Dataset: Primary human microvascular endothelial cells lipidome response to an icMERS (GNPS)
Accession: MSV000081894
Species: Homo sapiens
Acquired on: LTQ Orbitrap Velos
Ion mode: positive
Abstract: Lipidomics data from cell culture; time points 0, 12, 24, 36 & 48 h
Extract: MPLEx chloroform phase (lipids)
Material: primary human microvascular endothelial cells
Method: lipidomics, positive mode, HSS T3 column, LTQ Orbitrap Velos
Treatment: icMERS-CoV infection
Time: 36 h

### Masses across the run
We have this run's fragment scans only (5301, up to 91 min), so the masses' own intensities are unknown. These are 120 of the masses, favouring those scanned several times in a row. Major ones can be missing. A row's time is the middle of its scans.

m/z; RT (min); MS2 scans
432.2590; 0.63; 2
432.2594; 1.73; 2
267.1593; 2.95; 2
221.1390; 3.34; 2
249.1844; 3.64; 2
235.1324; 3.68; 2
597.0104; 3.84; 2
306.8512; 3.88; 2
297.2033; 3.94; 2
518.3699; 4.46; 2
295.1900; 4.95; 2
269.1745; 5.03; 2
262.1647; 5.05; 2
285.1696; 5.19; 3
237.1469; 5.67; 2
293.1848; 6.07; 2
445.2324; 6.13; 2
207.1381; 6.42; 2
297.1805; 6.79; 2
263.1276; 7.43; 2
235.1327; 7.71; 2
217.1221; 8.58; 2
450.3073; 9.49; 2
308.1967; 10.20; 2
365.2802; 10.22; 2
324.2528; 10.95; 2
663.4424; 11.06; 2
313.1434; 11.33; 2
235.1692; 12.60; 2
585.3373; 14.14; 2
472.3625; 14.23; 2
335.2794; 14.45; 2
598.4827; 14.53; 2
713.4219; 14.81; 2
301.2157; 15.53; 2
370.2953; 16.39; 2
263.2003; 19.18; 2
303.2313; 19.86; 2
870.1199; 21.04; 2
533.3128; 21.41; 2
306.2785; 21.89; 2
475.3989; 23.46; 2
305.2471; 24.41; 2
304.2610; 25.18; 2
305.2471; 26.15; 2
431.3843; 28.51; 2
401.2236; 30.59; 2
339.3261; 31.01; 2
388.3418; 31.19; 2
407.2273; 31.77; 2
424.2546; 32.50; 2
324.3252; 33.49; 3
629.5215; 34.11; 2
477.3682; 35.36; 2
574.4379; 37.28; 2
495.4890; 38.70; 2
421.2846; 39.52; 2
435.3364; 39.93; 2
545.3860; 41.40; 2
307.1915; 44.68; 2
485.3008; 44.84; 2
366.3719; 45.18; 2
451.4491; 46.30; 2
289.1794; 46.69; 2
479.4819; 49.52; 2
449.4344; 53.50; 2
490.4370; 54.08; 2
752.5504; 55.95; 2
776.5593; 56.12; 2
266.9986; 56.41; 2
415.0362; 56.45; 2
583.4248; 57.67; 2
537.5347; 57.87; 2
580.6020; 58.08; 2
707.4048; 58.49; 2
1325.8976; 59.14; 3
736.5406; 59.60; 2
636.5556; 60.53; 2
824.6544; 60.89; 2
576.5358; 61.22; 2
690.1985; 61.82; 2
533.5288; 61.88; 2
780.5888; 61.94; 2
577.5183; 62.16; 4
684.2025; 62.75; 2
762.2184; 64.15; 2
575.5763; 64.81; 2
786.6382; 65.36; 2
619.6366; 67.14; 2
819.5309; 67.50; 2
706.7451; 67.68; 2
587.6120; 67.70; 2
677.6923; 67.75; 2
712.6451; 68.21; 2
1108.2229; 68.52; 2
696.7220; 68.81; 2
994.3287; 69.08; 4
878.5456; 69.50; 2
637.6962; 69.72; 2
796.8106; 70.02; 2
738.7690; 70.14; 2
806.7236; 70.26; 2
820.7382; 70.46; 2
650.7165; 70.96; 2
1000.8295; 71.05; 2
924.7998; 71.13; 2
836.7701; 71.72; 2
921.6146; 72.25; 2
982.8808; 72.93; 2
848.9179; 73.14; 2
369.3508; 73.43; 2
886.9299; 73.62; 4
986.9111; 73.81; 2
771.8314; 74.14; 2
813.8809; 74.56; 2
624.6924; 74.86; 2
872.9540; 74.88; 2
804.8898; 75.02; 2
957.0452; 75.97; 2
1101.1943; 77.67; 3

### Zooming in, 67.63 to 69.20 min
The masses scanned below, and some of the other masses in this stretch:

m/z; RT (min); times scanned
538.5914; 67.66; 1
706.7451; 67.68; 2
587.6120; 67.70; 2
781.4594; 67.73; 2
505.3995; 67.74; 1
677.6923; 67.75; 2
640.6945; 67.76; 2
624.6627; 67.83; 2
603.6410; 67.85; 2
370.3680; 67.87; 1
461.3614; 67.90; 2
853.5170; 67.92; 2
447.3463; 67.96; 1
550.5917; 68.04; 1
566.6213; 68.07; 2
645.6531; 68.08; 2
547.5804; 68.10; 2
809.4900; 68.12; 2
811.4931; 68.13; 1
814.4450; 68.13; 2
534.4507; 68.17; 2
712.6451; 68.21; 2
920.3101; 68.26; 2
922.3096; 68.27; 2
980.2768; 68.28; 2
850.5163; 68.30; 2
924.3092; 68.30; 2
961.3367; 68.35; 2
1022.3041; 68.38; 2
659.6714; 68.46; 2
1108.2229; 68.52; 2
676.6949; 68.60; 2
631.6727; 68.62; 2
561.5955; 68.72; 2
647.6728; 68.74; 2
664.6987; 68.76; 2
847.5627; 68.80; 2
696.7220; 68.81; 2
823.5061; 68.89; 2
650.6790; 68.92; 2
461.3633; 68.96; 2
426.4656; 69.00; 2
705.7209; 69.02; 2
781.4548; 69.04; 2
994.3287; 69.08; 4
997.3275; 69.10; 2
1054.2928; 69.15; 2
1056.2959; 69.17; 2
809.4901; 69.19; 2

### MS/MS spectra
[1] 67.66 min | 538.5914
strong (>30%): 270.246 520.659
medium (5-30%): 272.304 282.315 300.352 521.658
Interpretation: Best ion formula, uncertain: C36H76NO+.

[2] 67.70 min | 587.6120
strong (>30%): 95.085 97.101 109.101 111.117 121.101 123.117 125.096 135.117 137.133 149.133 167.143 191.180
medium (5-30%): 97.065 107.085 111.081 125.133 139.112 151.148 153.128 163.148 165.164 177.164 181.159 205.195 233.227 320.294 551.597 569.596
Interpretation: Ranked ion formulas (unconfirmed): C41H79O+, score 0.80. Under C41H79O+: assigned ions: 233.227 C17H29+, 205.195 C15H25+, 191.180 C14H23+, 181.159 C12H21O+, 177.164 C13H21+, 167.143 C11H19O+, 165.164 C12H21+, 163.148 C12H19+, 153.128 C10H17O+, 151.148 C11H19+, 149.133 C11H17+, 139.112 C9H15O+, 137.133 C10H17+, 135.117 C10H15+, 125.133 C9H17+, 125.096 C8H13O+, 123.117 C9H15+, 121.101 C9H13+, 111.117 C8H15+, 111.081 C7H11O+, 109.101 C8H13+, 107.085 C8H11+, 97.101 C7H13+, 97.065 C6H9O+, 95.085 C7H11+.

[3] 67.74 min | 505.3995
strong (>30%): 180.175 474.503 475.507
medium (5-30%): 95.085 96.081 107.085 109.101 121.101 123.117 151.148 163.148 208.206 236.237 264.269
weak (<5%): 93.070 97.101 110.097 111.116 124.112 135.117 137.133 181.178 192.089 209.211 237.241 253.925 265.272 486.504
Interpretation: Fragments with one fitting formula: 163.148 C12H19+, 151.148 C11H19+, 123.117 C9H15+, 121.101 C9H13+, 109.101 C8H13+, 107.085 C8H11+, 96.081 C6H10N+, 95.085 C7H11+.

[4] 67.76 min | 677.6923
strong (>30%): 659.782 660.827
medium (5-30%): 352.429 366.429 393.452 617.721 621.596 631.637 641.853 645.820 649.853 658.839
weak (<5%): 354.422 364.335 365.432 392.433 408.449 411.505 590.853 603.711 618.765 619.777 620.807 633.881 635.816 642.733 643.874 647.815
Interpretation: Likely inorganic or metal-containing ion.

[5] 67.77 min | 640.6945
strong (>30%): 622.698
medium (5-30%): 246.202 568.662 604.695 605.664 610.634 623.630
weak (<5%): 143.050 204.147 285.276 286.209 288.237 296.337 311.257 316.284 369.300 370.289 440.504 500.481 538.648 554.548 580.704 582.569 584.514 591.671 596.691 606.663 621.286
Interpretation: Likely inorganic or metal-containing ion. This scan alone may not settle the call.

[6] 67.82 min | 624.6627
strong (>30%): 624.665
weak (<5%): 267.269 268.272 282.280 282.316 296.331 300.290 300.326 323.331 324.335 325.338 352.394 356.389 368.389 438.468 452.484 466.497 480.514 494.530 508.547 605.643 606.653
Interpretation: Likely inorganic or metal-containing ion. This scan alone may not settle the call.

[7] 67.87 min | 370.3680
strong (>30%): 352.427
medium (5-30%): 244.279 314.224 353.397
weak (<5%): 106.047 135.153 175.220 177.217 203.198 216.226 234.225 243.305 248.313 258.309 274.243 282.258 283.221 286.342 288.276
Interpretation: Best ion formula, uncertain: C23H48NO2+. This scan alone may not settle the call.

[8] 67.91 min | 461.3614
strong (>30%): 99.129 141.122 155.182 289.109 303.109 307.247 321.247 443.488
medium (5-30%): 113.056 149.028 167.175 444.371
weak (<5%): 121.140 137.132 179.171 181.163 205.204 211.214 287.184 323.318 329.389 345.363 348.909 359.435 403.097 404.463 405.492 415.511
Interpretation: Composition C29H49O4+; not identified further. This scan alone may not settle the call. Some main peaks are unassigned, so the spectrum may be mixed.

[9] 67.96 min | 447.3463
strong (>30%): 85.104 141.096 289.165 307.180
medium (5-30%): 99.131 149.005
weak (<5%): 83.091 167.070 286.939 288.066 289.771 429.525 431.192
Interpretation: Best ion formula, uncertain: C28H47O4+. Some main peaks are unassigned, so the spectrum may be mixed.

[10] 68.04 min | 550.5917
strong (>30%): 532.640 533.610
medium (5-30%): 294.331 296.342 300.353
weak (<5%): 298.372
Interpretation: Best ion formula, uncertain: C37H76NO+. This scan alone may not settle the call.

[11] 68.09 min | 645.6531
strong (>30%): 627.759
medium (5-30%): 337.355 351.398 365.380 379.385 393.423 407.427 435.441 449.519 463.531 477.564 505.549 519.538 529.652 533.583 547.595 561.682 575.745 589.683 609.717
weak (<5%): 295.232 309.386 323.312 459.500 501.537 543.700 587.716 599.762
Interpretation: Best ion formula, uncertain: C44H85O2+. This scan alone may not settle the call. Some main peaks are unassigned, so the spectrum may be mixed.

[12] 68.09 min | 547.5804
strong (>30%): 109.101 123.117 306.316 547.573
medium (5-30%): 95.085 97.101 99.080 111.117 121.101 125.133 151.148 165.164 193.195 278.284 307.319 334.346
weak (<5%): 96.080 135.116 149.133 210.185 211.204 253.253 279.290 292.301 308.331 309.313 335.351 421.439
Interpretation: Fragments with one fitting formula: 165.164 C12H21+, 151.148 C11H19+, 135.116 C10H15+, 125.133 C9H17+, 123.117 C9H15+, 121.101 C9H13+, 111.117 C8H15+, 109.101 C8H13+, 99.080 C6H11O+, 97.101 C7H13+, 96.080 C6H10N+, 95.085 C7H11+.

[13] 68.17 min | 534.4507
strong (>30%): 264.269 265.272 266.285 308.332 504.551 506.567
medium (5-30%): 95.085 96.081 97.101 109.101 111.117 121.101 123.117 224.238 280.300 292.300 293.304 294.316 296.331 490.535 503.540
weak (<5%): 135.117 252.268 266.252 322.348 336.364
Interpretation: Best ion formula, uncertain: C33H60NO4+. This scan alone may not settle the call.
Peaks:
336.364: C23H46N+ loss of C10H14O4
322.348: C22H44N+
308.332: C21H42N+
296.331: C20H42N+
294.316: C20H40N+
292.300: C20H38N+
280.300: C19H38N+
266.285: C18H36N+
264.269: C18H34N+
252.268: C17H34N+
224.238: C15H30N+
135.117: C10H15+
123.117: C9H15+
121.101: C9H13+
111.117: C8H15+
109.101: C8H13+
97.101: C7H13+
96.081: C6H10N+
95.085: C7H11+

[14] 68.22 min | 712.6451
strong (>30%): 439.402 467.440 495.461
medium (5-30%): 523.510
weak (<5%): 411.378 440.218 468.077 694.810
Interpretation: Best ion formula, uncertain: C43H86NO6+. This scan alone may not settle the call.

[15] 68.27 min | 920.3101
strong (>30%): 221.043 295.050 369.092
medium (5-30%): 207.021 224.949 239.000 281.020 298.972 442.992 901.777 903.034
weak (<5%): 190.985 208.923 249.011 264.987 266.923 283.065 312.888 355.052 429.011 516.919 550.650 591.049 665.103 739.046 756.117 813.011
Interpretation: Likely siloxane background ion. This scan alone may not settle the call.

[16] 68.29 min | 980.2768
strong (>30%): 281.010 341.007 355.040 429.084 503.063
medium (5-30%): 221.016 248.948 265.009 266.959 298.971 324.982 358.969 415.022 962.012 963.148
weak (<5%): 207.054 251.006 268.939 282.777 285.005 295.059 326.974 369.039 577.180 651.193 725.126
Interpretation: Likely siloxane background ion. This scan alone may not settle the call.

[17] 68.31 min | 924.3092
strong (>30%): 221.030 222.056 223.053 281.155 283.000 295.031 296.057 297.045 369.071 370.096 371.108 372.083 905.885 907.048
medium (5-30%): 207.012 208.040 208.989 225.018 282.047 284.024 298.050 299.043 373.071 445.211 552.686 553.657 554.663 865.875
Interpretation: Likely siloxane background ion. This scan alone may not settle the call.

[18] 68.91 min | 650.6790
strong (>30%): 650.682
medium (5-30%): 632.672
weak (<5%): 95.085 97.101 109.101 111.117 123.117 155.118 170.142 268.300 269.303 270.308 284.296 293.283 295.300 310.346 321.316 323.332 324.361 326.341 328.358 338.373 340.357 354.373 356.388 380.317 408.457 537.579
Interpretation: Formula C43H87NO2 ([M+H]+), rings plus double bonds: 1. No structure assigned.
Peaks:
650.682: precursor
632.672: C43H86NO+ loss of H2O
408.457: C28H58N+
356.388: C23H50NO+
354.373: C23H48NO+
340.357: C22H46NO+
328.358: C21H46NO+
326.341: C21H44NO+
324.361: C22H46N+
323.332: C22H43O+
321.316: C22H41O+
310.346: C21H44N+
295.300: C20H39O+
293.283: C20H37O+
284.296: C18H38NO+
268.300: C18H38N+
123.117: C9H15+
111.117: C8H15+
109.101: C8H13+
97.101: C7H13+
95.085: C7H11+

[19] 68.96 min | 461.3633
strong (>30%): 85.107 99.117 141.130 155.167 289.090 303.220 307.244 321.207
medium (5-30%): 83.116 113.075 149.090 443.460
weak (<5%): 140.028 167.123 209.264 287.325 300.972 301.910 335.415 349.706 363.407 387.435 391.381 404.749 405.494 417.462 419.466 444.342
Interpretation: Composition C29H49O4+; not identified further. This scan alone may not settle the call. Some main peaks are unassigned, so the spectrum may be mixed.

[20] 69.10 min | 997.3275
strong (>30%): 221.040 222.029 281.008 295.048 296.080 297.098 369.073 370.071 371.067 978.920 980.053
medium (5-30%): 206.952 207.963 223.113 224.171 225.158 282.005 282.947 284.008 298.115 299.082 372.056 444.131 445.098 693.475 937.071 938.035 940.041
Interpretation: Likely siloxane background ion. This scan alone may not settle the call.

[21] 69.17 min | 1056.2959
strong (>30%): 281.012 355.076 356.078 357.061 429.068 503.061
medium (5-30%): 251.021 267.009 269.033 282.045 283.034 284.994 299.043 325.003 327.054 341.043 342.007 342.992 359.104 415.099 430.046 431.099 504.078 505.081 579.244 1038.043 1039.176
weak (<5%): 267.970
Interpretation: Likely siloxane background ion. This scan alone may not settle the call.

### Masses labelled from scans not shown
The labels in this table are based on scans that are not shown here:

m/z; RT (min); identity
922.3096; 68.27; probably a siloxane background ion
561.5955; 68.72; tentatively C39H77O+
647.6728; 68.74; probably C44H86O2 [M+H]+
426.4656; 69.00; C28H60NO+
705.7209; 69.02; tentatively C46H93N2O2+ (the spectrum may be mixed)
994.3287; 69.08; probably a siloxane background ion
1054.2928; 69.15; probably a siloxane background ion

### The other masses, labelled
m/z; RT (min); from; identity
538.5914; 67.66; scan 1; tentatively C36H76NO+
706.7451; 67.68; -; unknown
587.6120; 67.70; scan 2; unknown
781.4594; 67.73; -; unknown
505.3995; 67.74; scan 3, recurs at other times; unknown (perhaps background, or a peak's tail)
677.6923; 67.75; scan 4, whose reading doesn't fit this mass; unknown
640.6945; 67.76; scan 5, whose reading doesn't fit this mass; unknown
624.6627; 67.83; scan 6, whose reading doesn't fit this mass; unknown
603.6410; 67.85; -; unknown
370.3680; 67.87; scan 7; tentatively C23H48NO2+
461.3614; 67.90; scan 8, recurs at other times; probably C29H49O4+ (the spectrum may be mixed) (perhaps background, or a peak's tail)
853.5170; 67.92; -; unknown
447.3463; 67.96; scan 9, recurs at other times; tentatively C28H47O4+ (the spectrum may be mixed) (perhaps background, or a peak's tail)
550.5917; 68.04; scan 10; tentatively C37H76NO+
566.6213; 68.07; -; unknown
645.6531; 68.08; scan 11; tentatively C44H85O2+ (the spectrum may be mixed)
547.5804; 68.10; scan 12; unknown
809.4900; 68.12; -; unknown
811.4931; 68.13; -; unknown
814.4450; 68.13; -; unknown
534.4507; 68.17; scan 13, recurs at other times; tentatively C33H60NO4+ (perhaps background, or a peak's tail)
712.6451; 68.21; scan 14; tentatively C43H86NO6+
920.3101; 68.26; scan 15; probably a siloxane background ion
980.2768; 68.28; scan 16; probably a siloxane background ion
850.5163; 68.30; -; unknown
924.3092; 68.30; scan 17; probably a siloxane background ion
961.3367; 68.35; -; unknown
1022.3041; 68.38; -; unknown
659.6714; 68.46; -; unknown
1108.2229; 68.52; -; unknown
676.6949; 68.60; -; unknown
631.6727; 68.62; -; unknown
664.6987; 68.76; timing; probably [M+NH4]+ of the molecule that gives 647.6728 (C44H86O2)
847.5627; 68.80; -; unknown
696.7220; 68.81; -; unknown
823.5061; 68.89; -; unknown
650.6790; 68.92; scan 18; probably C43H87NO2 [M+H]+
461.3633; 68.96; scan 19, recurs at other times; probably C29H49O4+ (the spectrum may be mixed) (perhaps background, or a peak's tail)
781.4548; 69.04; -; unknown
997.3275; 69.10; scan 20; probably a siloxane background ion
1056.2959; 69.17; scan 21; probably a siloxane background ion
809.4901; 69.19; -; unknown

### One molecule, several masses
- At 68.74 min, 2 masses probably come from one molecule, C44H86O2: 647.6728 [M+H]+ and 664.6987 [M+NH4]+.